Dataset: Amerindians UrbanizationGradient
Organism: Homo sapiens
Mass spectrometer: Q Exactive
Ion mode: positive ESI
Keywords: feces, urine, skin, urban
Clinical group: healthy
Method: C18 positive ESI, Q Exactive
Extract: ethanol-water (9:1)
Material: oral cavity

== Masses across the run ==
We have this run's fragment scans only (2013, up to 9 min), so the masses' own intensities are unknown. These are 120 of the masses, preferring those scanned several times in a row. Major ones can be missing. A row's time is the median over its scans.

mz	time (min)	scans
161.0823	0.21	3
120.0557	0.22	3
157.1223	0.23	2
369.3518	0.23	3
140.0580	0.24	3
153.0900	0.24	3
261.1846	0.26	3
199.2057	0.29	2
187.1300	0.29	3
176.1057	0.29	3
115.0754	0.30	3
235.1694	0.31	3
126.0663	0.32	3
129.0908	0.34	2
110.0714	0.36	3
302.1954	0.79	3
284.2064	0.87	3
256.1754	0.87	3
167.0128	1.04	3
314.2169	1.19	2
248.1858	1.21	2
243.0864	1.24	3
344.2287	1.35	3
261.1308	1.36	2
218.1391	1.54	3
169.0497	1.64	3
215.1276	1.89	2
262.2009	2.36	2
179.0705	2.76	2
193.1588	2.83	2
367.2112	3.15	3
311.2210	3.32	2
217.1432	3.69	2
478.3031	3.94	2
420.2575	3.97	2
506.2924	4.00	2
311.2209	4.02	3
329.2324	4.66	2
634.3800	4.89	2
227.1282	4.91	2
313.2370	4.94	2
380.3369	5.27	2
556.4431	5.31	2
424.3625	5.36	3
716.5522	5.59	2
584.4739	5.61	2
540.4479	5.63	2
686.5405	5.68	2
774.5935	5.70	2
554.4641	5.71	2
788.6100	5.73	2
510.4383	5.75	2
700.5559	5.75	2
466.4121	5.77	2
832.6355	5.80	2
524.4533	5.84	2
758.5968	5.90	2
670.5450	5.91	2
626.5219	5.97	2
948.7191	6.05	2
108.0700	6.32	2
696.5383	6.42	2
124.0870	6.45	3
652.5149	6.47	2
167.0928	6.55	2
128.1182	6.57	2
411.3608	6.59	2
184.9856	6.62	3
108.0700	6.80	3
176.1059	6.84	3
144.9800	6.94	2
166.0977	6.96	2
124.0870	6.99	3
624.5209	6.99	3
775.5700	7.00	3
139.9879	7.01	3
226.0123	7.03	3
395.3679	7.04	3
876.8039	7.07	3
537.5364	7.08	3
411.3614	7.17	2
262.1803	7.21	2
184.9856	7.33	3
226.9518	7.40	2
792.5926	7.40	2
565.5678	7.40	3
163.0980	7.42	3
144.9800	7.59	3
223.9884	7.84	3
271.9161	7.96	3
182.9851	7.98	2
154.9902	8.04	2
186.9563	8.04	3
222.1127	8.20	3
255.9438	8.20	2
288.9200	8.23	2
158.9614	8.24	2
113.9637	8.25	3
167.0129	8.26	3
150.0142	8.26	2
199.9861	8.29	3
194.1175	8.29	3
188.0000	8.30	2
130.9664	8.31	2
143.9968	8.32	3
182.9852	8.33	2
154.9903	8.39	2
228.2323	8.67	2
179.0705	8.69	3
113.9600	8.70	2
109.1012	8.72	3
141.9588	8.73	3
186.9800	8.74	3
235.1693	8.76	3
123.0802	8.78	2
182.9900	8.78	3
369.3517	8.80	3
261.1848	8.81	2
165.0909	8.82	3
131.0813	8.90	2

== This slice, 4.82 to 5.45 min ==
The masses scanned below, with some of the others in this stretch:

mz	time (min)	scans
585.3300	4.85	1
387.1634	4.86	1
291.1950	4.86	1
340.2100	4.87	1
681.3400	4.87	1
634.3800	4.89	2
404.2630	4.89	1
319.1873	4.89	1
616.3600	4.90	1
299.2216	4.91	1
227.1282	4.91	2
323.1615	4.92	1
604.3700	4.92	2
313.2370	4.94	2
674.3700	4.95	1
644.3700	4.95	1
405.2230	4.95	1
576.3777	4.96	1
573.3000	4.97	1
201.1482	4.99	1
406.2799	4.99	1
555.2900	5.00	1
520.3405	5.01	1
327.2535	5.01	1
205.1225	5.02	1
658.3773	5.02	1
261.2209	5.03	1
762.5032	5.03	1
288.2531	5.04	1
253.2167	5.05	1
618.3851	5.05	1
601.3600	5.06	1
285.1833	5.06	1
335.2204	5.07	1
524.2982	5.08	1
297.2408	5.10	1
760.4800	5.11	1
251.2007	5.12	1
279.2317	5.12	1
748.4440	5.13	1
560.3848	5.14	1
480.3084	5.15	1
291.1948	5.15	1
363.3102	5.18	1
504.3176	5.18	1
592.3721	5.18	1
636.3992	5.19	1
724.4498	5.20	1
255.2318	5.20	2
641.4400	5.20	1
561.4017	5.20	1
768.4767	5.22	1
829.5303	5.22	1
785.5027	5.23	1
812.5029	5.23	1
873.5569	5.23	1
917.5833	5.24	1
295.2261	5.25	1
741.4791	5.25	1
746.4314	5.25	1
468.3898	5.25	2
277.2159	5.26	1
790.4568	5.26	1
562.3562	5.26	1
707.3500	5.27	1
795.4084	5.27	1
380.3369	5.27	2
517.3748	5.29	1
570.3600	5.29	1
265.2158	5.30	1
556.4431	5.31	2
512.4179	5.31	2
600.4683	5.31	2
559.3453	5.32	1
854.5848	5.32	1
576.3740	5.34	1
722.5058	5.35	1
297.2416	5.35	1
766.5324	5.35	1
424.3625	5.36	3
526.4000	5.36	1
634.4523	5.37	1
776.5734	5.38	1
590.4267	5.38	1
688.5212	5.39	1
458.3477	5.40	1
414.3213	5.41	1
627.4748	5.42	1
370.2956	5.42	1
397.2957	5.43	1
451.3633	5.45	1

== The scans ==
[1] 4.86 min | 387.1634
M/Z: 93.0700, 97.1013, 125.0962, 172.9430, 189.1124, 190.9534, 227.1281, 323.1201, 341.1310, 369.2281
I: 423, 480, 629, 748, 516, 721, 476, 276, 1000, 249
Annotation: By mass alone: 125.0962 C8H13O+, 97.1013 C7H13+, 93.0700 C7H9+.

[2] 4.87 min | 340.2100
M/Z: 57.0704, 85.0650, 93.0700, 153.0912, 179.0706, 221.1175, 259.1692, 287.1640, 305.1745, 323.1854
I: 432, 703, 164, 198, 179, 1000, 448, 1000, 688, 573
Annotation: Ion C18H30NO5+, likely [M+NH4]+ of C18H26O5; structure open. Estimated probability 0.98.
Assigned peaks:
- 57.0704 = C4H9+
- 85.0650 = C5H9O+
- 93.0700 = C7H9+
- 153.0912 = C9H13O2+
- 179.0706 = C10H11O3+
- 221.1175 = C13H17O3+
- 259.1692 = C17H23O2+
- 287.1640 = C18H23O3+
- 305.1745 = C18H25O4+
- 323.1854 = C18H27O5+

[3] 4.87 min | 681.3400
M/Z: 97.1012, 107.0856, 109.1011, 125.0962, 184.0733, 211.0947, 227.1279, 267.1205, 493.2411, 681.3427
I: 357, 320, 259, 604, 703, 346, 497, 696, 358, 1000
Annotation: Formula candidates: C40H50NaO8+ 0.10. By mass alone: 125.0962 C8H13O+, 109.1011 C8H13+, 107.0856 C8H11+, 97.1012 C7H13+.

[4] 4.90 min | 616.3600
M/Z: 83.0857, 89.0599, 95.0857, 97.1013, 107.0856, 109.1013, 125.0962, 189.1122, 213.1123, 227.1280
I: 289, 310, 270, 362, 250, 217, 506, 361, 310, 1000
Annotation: Formula candidates: C31H55NO9P+ 0.39; C33H50N3O8+ 0.26. By mass alone: 125.0962 C8H13O+, 109.1013 C8H13+, 107.0856 C8H11+, 97.1013 C7H13+, 95.0857 C7H11+, 89.0599 C4H9O2+, 83.0857 C6H11+. Commonly read as 89.0599 (polyethylene glycol unit), though other structures fit.

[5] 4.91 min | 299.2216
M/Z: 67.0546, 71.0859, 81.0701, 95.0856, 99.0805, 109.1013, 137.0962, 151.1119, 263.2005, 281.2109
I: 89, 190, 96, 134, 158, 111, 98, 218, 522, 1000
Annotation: Ion C17H31O4+, likely [M+H]+ of C17H30O4; structure open. Estimated probability 0.86.
Assigned peaks:
- 67.0546 = C5H7+
- 71.0859 = C5H11+
- 81.0701 = C6H9+
- 95.0856 = C7H11+
- 99.0805 = C6H11O+
- 109.1013 = C8H13+
- 137.0962 = C9H13O+
- 151.1119 = C10H15O+
- 263.2005 = C17H27O2+
- 281.2109 = C17H29O3+

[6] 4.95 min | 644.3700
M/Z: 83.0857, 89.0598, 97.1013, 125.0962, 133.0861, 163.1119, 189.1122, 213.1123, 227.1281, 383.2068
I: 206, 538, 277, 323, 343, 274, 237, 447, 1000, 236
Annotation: Formula candidates: C29H60NO10P2+ 0.29. By mass alone: 163.1119 C11H15O+, 133.0861 C6H13O3+, 125.0962 C8H13O+, 97.1013 C7H13+, 89.0598 C4H9O2+, 83.0857 C6H11+. Commonly read as 133.0861 (polyethylene glycol unit), 89.0598 (polyethylene glycol unit), though other structures fit.

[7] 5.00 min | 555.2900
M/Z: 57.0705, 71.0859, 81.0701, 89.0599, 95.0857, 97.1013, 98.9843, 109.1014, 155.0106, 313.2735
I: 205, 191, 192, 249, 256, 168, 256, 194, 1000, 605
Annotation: Probably LPI 16:0, C25H49O12P, as [M+H-H2O]+. Estimated probability 0.79.
Assigned peaks:
- 57.0705 = C4H9+
- 71.0859 = C5H11+
- 81.0701 = C6H9+
- 89.0599 = C4H9O2+
- 95.0857 = C7H11+
- 97.1013 = C7H13+
- 98.9843 = H4O4P+
- 109.1014 = C8H13+
- 155.0106 = C3H8O5P+
- 313.2735 = C19H37O3+

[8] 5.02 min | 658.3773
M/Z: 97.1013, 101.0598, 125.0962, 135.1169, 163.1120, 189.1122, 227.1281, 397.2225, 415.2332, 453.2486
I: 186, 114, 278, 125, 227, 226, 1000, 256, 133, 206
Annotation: Formula candidates: C33H56NO12+ 0.15. By mass alone: 163.1120 C11H15O+, 135.1169 C10H15+, 125.0962 C8H13O+, 101.0598 C5H9O2+, 97.1013 C7H13+.

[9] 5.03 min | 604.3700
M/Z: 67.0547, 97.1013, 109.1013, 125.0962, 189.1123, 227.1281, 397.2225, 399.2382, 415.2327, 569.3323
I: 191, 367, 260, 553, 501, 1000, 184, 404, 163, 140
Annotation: Ion formula probably C30H54NO11+.
Assigned peaks:
- 67.0547 = C5H7+
- 97.1013 = C7H13+
- 109.1013 = C8H13+
- 125.0962 = C8H13O+
- 189.1123 = C9H17O4+
- 227.1281 = C12H19O4+
- 397.2225 = C21H33O7+
- 399.2382 = C21H35O7+
- 415.2327 = C21H35O8+
- 569.3323 = C30H49O10+

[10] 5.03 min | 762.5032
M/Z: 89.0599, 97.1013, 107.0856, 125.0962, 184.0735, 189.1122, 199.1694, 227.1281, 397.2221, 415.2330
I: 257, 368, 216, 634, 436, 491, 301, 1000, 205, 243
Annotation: By mass alone: 125.0962 C8H13O+, 107.0856 C8H11+, 97.1013 C7H13+, 89.0599 C4H9O2+. Commonly read as 89.0599 (polyethylene glycol unit), though other structures fit.

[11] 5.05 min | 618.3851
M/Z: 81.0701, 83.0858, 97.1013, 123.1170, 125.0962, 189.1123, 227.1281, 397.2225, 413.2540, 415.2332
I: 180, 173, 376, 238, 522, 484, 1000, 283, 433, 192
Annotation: Ion formula probably C31H56NO11+.
Assigned peaks:
- 81.0701 = C6H9+
- 83.0858 = C6H11+
- 97.1013 = C7H13+
- 123.1170 = C9H15+
- 125.0962 = C8H13O+
- 189.1123 = C9H17O4+
- 227.1281 = C12H19O4+
- 397.2225 = C21H33O7+
- 413.2540 = C22H37O7+
- 415.2332 = C21H35O8+

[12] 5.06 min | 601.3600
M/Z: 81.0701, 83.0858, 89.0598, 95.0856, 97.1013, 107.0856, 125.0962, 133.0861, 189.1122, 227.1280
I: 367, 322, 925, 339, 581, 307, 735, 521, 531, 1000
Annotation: Ion formula probably C31H53O11+. This ion alone may not settle the call. Estimated probability 0.75.
Assigned peaks:
- 81.0701 = C6H9+
- 83.0858 = C6H11+
- 89.0598 = C4H9O2+
- 95.0856 = C7H11+
- 97.1013 = C7H13+
- 107.0856 = C8H11+
- 125.0962 = C8H13O+
- 133.0861 = C6H13O3+
- 189.1122 = C9H17O4+
- 227.1280 = C12H19O4+

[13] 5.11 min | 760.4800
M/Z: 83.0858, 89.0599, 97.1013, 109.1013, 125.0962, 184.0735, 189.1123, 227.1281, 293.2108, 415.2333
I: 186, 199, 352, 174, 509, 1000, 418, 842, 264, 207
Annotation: By mass alone: 125.0962 C8H13O+, 109.1013 C8H13+, 97.1013 C7H13+, 89.0599 C4H9O2+, 83.0858 C6H11+. Commonly read as 89.0599 (polyethylene glycol unit), though other structures fit.

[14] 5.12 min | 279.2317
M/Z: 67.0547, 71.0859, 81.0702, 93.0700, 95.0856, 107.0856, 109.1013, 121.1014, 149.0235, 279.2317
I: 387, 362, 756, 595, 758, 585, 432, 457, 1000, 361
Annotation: Composition C18H31O2+; not identified further. Estimated probability 1.00. Class: Fatty Acyls.
Assigned peaks:
- 67.0547 = C5H7+
- 71.0859 = C5H11+
- 81.0702 = C6H9+
- 93.0700 = C7H9+
- 95.0856 = C7H11+
- 107.0856 = C8H11+
- 109.1013 = C8H13+
- 279.2317 = C18H31O2+ precursor

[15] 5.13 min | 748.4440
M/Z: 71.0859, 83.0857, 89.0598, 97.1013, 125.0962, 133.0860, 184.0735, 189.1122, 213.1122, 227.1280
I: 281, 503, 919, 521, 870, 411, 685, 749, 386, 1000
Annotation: Formula candidates: C44H62NO9+ 0.12. By mass alone: 133.0860 C6H13O3+, 125.0962 C8H13O+, 97.1013 C7H13+, 89.0598 C4H9O2+, 83.0857 C6H11+, 71.0859 C5H11+. Commonly read as 133.0860 (polyethylene glycol unit), 89.0598 (polyethylene glycol unit), though other structures fit.

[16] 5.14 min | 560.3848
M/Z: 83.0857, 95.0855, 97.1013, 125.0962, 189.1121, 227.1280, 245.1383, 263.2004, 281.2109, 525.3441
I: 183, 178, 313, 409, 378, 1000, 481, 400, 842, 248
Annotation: By mass alone: 125.0962 C8H13O+, 97.1013 C7H13+, 95.0855 C7H11+, 83.0857 C6H11+.

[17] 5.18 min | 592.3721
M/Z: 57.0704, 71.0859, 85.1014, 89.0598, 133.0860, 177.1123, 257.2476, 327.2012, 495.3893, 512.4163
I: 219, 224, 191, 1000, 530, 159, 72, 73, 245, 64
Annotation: [M+NH4]+ of C26H54O11S; a weak lead is CCCCCCCCCCCCOCCOCCOCCOCCOCCOCCOCCOS(=O)(=O)O or something close to it. Estimated probability 0.56.
Assigned peaks:
- 57.0704 = C4H9+
- 71.0859 = C5H11+
- 85.1014 = C6H13+
- 89.0598 = C4H9O2+
- 133.0860 = C6H13O3+
- 177.1123 = C8H17O4+
- 257.2476 = C16H33O2+
- 327.2012 = C14H31O8+
- 495.3893 = C26H55O8+

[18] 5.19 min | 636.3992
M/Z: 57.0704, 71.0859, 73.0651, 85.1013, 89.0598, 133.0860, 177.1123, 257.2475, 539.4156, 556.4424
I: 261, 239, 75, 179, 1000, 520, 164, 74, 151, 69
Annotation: Ion C28H62NO12S+, likely [M+NH4]+ of C28H58O12S; structure open. Estimated probability 0.82. Class: Organic sulfuric acids and derivatives.
Assigned peaks:
- 57.0704 = C4H9+
- 71.0859 = C5H11+
- 73.0651 = C4H9O+
- 85.1013 = C6H13+
- 89.0598 = C4H9O2+
- 133.0860 = C6H13O3+
- 177.1123 = C8H17O4+
- 257.2475 = C16H33O2+
- 539.4156 = C28H59O9+
Structure candidates for C28H58O12S [M+NH4]+, most likely first:
- CCCCCCCCCCCCOCCOCCOCCOCCOCCOCCOCCOCCOS(=O)(=O)O (0.50)
- not listed (0.50)

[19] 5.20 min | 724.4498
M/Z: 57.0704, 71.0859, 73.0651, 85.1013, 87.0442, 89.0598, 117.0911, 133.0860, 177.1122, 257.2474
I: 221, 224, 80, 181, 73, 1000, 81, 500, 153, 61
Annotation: Ion C32H70NO14S+, likely [M+NH4]+ of C32H66O14S; structure open. Estimated probability 0.73.
Assigned peaks:
- 57.0704 = C4H9+
- 71.0859 = C5H11+
- 73.0651 = C4H9O+
- 85.1013 = C6H13+
- 87.0442 = C4H7O2+
- 89.0598 = C4H9O2+
- 117.0911 = C6H13O2+
- 133.0860 = C6H13O3+
- 177.1122 = C8H17O4+
- 257.2474 = C16H33O2+
Structure candidates for C32H66O14S [M+NH4]+, most likely first:
- CCCCCCCCCCCCOCCOCCOCCOCCOCCOCCOCCOCCOCCOCCOS(=O)(=O)O (0.43)
- not listed (0.57)

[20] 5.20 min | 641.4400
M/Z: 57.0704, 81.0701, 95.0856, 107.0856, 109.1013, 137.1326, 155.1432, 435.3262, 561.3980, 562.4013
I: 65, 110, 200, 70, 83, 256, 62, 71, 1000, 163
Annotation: By mass alone: 155.1432 C10H19O+, 137.1326 C10H17+, 109.1013 C8H13+, 107.0856 C8H11+, 95.0856 C7H11+, 81.0701 C6H9+, 57.0704 C4H9+.

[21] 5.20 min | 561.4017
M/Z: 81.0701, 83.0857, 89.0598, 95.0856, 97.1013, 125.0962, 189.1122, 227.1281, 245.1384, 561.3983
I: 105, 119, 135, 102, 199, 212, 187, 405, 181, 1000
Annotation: Ion formula probably C30H57O9+. This ion alone may not settle the call. Estimated probability 0.68.
Assigned peaks:
- 81.0701 = C6H9+
- 83.0857 = C6H11+
- 89.0598 = C4H9O2+
- 95.0856 = C7H11+
- 97.1013 = C7H13+
- 125.0962 = C8H13O+
- 189.1122 = C9H17O4+
- 227.1281 = C12H19O4+
- 245.1384 = C12H21O5+
- 561.3983 = C30H57O9+ precursor

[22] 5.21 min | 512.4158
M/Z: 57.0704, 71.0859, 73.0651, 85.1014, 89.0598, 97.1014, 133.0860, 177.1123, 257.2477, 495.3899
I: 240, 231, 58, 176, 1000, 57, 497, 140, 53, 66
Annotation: [M+NH4]+ of C26H54O8; a weak lead is Dodecylheptaglycol, CCCCCCCCCCCCOCCOCCOCCOCCOCCOCCOCCO or something close to it. Estimated probability 0.53.
Assigned peaks:
- 57.0704 = C4H9+
- 71.0859 = C5H11+
- 73.0651 = C4H9O+
- 85.1014 = C6H13+
- 89.0598 = C4H9O2+
- 97.1014 = C7H13+
- 133.0860 = C6H13O3+
- 177.1123 = C8H17O4+
- 257.2477 = C16H33O2+
- 495.3899 = C26H55O8+

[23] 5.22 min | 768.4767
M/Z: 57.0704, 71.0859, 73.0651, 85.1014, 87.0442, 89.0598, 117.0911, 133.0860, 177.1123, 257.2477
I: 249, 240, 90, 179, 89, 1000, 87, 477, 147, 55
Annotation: Ion formula probably C34H74NO15S+. Estimated probability 0.58.
Assigned peaks:
- 57.0704 = C4H9+
- 71.0859 = C5H11+
- 73.0651 = C4H9O+
- 85.1014 = C6H13+
- 87.0442 = C4H7O2+
- 89.0598 = C4H9O2+
- 117.0911 = C6H13O2+
- 133.0860 = C6H13O3+
- 177.1123 = C8H17O4+
- 257.2477 = C16H33O2+
Structure candidates for C34H70O15S [M+NH4]+, most likely first:
- CCCCCCCCCCCCOCCOCCOCCOCCOCCOCCOCCOCCOCCOCCOCCOS(=O)(=O)O (0.49)
- not listed (0.51)

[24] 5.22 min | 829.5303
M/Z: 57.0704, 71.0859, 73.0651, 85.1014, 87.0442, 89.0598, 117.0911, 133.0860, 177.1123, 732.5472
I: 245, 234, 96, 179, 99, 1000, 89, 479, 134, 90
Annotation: By mass alone: 133.0860 C6H13O3+, 117.0911 C6H13O2+, 89.0598 C4H9O2+, 87.0442 C4H7O2+, 85.1014 C6H13+, 73.0651 C4H9O+, 71.0859 C5H11+, 57.0704 C4H9+. Commonly read as 133.0860 (polyethylene glycol unit), 89.0598 (polyethylene glycol unit), though other structures fit.

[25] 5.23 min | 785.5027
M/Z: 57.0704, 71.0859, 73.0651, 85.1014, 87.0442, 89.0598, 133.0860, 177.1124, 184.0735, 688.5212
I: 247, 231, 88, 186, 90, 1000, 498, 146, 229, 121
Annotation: By mass alone: 133.0860 C6H13O3+, 89.0598 C4H9O2+, 87.0442 C4H7O2+, 85.1014 C6H13+, 73.0651 C4H9O+, 71.0859 C5H11+, 57.0704 C4H9+. Commonly read as 133.0860 (polyethylene glycol unit), 89.0598 (polyethylene glycol unit), though other structures fit.

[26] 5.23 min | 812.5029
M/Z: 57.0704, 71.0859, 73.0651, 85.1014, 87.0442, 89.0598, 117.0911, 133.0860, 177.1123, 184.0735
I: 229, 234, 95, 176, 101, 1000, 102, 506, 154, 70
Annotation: [M+NH4]+ of C36H74O16S; a weak lead is CCCCCCCCCCCCOCCOCCOCCOCCOCCOCCOCCOCCOCCOCCOCCOCCOS(=O)(=O)O or something close to it. Estimated probability 0.52.
Assigned peaks:
- 57.0704 = C4H9+
- 71.0859 = C5H11+
- 73.0651 = C4H9O+
- 85.1014 = C6H13+
- 87.0442 = C4H7O2+
- 89.0598 = C4H9O2+
- 117.0911 = C6H13O2+
- 133.0860 = C6H13O3+
- 177.1123 = C8H17O4+

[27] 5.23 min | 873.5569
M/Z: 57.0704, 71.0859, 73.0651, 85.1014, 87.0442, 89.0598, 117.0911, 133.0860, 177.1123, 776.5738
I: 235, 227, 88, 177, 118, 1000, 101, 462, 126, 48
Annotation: By mass alone: 133.0860 C6H13O3+, 117.0911 C6H13O2+, 89.0598 C4H9O2+, 87.0442 C4H7O2+, 85.1014 C6H13+, 73.0651 C4H9O+, 71.0859 C5H11+, 57.0704 C4H9+. Commonly read as 133.0860 (polyethylene glycol unit), 89.0598 (polyethylene glycol unit), though other structures fit.

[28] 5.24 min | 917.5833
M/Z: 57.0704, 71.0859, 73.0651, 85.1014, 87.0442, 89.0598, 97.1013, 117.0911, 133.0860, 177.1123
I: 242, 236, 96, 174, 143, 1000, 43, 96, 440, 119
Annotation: By mass alone: 133.0860 C6H13O3+, 117.0911 C6H13O2+, 89.0598 C4H9O2+, 87.0442 C4H7O2+, 85.1014 C6H13+, 73.0651 C4H9O+, 71.0859 C5H11+, 57.0704 C4H9+. Commonly read as 133.0860 (polyethylene glycol unit), 89.0598 (polyethylene glycol unit), though other structures fit.

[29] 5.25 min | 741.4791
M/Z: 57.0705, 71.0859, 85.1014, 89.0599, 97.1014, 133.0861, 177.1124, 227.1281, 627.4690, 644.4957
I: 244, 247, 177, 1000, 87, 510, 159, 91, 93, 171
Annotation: Ion formula probably C32H73N2O14S+. This ion alone may not settle the call. Estimated probability 0.57.
Assigned peaks:
- 57.0705 = C4H9+
- 71.0859 = C5H11+
- 85.1014 = C6H13+
- 89.0599 = C4H9O2+
- 97.1014 = C7H13+
- 133.0861 = C6H13O3+
- 177.1124 = C8H17O4+
- 227.1281 = C12H19O4+

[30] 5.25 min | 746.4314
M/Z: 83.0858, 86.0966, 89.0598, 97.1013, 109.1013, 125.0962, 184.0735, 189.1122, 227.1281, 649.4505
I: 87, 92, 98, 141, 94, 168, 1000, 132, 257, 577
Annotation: By mass alone: 125.0962 C8H13O+, 109.1013 C8H13+, 97.1013 C7H13+, 89.0598 C4H9O2+, 86.0966 C5H12N+, 83.0858 C6H11+.

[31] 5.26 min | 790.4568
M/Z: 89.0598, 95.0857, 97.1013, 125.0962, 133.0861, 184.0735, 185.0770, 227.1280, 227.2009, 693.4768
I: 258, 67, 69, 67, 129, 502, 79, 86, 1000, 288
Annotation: By mass alone: 133.0861 C6H13O3+, 125.0962 C8H13O+, 97.1013 C7H13+, 95.0857 C7H11+, 89.0598 C4H9O2+. Commonly read as 89.0598 (polyethylene glycol unit), though other structures fit.

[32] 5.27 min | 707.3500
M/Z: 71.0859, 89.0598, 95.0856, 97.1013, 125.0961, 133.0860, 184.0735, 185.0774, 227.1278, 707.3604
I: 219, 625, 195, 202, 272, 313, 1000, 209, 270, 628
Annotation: By mass alone: 133.0860 C6H13O3+, 125.0961 C8H13O+, 97.1013 C7H13+, 95.0856 C7H11+, 89.0598 C4H9O2+, 71.0859 C5H11+. Commonly read as 133.0860 (polyethylene glycol unit), 89.0598 (polyethylene glycol unit), though other structures fit.

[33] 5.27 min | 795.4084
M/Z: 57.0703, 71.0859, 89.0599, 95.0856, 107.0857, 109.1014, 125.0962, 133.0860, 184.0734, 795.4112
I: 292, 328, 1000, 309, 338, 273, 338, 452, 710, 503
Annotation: By mass alone: 133.0860 C6H13O3+, 125.0962 C8H13O+, 109.1014 C8H13+, 107.0857 C8H11+, 95.0856 C7H11+, 89.0599 C4H9O2+, 71.0859 C5H11+, 57.0703 C4H9+. Commonly read as 133.0860 (polyethylene glycol unit), 89.0599 (polyethylene glycol unit), though other structures fit.

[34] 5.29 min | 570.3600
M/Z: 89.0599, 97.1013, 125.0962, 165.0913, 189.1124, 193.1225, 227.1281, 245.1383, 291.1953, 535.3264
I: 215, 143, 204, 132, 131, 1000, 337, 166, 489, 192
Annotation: Ion formula probably C28H53NNaO9+. This ion alone may not settle the call. Estimated probability 0.86.
Assigned peaks:
- 89.0599 = C4H9O2+
- 97.1013 = C7H13+
- 125.0962 = C8H13O+
- 165.0913 = C10H13O2+
- 189.1124 = C9H17O4+
- 193.1225 = C12H17O2+
- 227.1281 = C12H19O4+
- 245.1383 = C12H21O5+
- 291.1953 = C18H27O3+

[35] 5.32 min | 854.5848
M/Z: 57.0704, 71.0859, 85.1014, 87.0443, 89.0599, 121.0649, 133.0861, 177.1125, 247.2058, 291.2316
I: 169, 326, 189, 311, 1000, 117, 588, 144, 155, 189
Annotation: [M+NH4]+ of C43H80O15; a weak lead is CCCCCCCCCc1ccc(OCCOCCOCCOCCOCCOCCOCCOCCOCCOCCOCCOCCOCCOCCO)cc1 or something close to it. Estimated probability 0.52. Class: Phenol ethers.
Assigned peaks:
- 57.0704 = C4H9+
- 71.0859 = C5H11+
- 85.1014 = C6H13+
- 87.0443 = C4H7O2+
- 89.0599 = C4H9O2+
- 121.0649 = C8H9O+
- 133.0861 = C6H13O3+
- 177.1125 = C8H17O4+
- 247.2058 = C17H27O+
- 291.2316 = C19H31O2+
Structure candidates for C43H80O15 [M+NH4]+, most likely first:
- CCCCCCCCCc1ccc(OCCOCCOCCOCCOCCOCCOCCOCCOCCOCCOCCOCCOCCOCCO)cc1 (0.33)
- CCC(C)CCC(CC)c1ccc(OCCOCCOCCOCCOCCOCCOCCOCCOCCOCCOCCOCCOCCOCCO)cc1 (0.06)
- CCCCCCC(C)(C)c1ccc(OCCOCCOCCOCCOCCOCCOCCOCCOCCOCCOCCOCCOCCOCCO)cc1 (0.04)
- not listed (0.57)

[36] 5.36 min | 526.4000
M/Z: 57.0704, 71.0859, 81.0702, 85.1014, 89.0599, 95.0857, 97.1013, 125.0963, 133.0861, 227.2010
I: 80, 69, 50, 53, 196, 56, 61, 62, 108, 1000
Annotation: By mass alone: 133.0861 C6H13O3+, 125.0963 C8H13O+, 97.1013 C7H13+, 95.0857 C7H11+, 89.0599 C4H9O2+, 85.1014 C6H13+, 81.0702 C6H9+, 71.0859 C5H11+, 57.0704 C4H9+. Commonly read as 89.0599 (polyethylene glycol unit), though other structures fit.

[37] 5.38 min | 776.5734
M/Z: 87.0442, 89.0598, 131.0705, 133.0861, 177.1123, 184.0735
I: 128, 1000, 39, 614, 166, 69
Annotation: Ion formula probably C38H82NO14+. Estimated probability 0.50.
Assigned peaks:
- 87.0442 = C4H7O2+
- 89.0598 = C4H9O2+
- 133.0861 = C6H13O3+
- 177.1123 = C8H17O4+
Structure candidates for C38H78O14 [M+NH4]+, most likely first:
- CCCCCCCCCCCCOCCOCCOCCOCCOCCOCCOCCOCCOCCOCCOCCOCCOCCO (0.42)
- not listed (0.58)

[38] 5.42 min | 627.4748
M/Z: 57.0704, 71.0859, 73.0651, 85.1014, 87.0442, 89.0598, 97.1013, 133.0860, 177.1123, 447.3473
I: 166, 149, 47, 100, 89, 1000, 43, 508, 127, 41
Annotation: By mass alone: 133.0860 C6H13O3+, 89.0598 C4H9O2+, 87.0442 C4H7O2+, 85.1014 C6H13+, 71.0859 C5H11+, 57.0704 C4H9+. Commonly read as 133.0860 (polyethylene glycol unit), 89.0598 (polyethylene glycol unit), though other structures fit.

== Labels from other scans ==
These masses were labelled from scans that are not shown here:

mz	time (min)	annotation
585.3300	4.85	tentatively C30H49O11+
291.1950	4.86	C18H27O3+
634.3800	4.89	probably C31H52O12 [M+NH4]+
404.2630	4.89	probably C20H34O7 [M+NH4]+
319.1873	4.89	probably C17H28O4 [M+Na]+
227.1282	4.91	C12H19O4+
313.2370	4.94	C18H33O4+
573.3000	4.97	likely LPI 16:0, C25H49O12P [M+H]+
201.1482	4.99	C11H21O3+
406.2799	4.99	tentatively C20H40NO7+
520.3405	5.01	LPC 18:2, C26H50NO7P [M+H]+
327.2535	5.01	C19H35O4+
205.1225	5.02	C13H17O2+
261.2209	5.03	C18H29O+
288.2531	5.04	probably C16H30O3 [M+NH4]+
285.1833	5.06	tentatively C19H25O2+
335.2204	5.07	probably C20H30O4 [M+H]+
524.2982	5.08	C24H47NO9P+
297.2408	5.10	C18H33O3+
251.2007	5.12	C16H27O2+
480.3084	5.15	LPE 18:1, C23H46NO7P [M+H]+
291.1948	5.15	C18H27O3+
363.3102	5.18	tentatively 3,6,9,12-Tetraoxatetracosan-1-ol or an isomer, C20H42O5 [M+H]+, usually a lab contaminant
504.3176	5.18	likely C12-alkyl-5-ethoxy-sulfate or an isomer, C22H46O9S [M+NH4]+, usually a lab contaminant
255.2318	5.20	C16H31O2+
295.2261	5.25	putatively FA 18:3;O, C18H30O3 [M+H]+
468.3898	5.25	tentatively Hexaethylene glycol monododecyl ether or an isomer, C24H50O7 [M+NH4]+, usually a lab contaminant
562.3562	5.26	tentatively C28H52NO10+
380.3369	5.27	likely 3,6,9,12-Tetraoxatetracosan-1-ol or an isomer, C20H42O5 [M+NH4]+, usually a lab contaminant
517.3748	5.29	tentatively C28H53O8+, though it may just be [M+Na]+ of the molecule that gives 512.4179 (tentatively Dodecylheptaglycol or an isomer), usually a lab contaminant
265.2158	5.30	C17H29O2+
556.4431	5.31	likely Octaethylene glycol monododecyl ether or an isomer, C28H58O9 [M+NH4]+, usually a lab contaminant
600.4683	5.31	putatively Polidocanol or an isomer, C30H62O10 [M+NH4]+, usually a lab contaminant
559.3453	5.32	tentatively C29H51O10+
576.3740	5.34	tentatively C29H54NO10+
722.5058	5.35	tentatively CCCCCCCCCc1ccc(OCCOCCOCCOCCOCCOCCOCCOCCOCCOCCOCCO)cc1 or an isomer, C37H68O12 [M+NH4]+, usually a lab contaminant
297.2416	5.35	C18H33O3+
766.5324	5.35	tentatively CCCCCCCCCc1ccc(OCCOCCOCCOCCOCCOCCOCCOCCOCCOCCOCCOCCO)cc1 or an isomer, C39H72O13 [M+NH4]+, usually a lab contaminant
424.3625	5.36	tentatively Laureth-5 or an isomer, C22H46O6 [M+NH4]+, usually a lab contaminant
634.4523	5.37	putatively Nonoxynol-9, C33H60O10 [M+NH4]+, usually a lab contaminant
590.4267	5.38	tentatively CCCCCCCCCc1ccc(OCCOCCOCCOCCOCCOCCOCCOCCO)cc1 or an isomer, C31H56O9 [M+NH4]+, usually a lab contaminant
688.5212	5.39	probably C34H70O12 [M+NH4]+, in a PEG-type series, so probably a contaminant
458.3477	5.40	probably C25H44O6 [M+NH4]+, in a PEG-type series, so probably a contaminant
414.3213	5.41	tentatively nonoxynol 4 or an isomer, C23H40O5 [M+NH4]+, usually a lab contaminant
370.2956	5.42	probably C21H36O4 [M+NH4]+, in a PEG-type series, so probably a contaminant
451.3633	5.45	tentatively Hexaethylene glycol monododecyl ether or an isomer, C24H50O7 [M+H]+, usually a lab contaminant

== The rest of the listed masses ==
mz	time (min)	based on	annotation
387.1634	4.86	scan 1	unknown
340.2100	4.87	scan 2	probably C18H26O5 [M+NH4]+
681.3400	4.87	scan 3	unknown
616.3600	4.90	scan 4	unknown
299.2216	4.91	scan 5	probably C17H30O4 [M+H]+
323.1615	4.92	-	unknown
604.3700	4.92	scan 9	tentatively C30H54NO11+
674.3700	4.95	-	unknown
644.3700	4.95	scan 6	unknown
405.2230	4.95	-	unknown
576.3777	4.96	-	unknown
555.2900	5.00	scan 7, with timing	probably [M+H-H2O]+ of the molecule that gives 573.3000 (likely LPI 16:0)
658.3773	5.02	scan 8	unknown
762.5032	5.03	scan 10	unknown
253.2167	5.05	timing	probably [M+H-H2O]+ of the molecule that gives 288.2531 (C16H30O3)
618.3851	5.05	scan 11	tentatively C31H56NO11+
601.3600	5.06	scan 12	tentatively C31H53O11+
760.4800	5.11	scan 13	unknown
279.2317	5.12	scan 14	C18H31O2+
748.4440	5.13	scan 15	unknown
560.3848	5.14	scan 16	unknown
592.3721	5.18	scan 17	tentatively CCCCCCCCCCCCOCCOCCOCCOCCOCCOCCOCCOS(=O)(=O)O or an isomer, C26H54O11S [M+NH4]+, usually a lab contaminant
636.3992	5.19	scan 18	probably C28H58O12S [M+NH4]+, in a PEG-type series, so probably a contaminant
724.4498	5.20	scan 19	probably C32H66O14S [M+NH4]+, in a PEG-type series, so probably a contaminant
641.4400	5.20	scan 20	unknown
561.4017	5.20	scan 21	tentatively C30H57O9+
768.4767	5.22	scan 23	tentatively C34H74NO15S+, in a PEG-type series, so probably a contaminant
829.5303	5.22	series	probably a PEG-type polymer or detergent, one of a series with steps of C2H4O
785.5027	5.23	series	probably a PEG-type polymer or detergent, one of a series with steps of C2H4O
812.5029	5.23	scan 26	tentatively CCCCCCCCCCCCOCCOCCOCCOCCOCCOCCOCCOCCOCCOCCOCCOCCOS(=O)(=O)O or an isomer, C36H74O16S [M+NH4]+, usually a lab contaminant
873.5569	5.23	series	probably a PEG-type polymer or detergent, one of a series with steps of C2H4O
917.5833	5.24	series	probably a PEG-type polymer or detergent, one of a series with steps of C2H4O
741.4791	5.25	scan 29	tentatively C32H73N2O14S+
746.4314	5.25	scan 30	unknown
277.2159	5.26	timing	probably [M+H-H2O]+ of the molecule that gives 295.2261 (putatively FA 18:3;O)
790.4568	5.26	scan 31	unknown
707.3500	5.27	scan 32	unknown
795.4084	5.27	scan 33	unknown
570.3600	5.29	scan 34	tentatively C28H53NNaO9+
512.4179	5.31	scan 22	tentatively Dodecylheptaglycol or an isomer, C26H54O8 [M+NH4]+, usually a lab contaminant
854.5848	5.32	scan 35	tentatively CCCCCCCCCc1ccc(OCCOCCOCCOCCOCCOCCOCCOCCOCCOCCOCCOCCOCCOCCO)cc1 or an isomer, C43H80O15 [M+NH4]+, usually a lab contaminant
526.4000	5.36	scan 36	unknown
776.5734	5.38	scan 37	tentatively C38H82NO14+, in a PEG-type series, so probably a contaminant
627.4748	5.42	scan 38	unknown
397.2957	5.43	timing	probably [M+H]+ of the molecule that gives 414.3213 (tentatively nonoxynol 4 or an isomer), usually a lab contaminant

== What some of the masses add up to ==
- At 4.97 min, 2 masses probably come from one molecule, likely LPI 16:0 (C25H49O12P): 573.3000 [M+H]+ and 555.2900 [M+H-H2O]+.
- At 5.04 min, 2 masses probably come from one molecule, C16H30O3: 288.2531 [M+NH4]+ and 253.2167 [M+H-H2O]+.
- At 5.25 min, 2 masses probably come from one molecule, putatively FA 18:3;O (C18H30O3): 295.2261 [M+H]+ and 277.2159 [M+H-H2O]+.
- At 5.41 min, 2 masses probably come from one molecule, tentatively nonoxynol 4 or an isomer (C23H40O5), usually a lab contaminant: 414.3213 [M+NH4]+ and 397.2957 [M+H]+.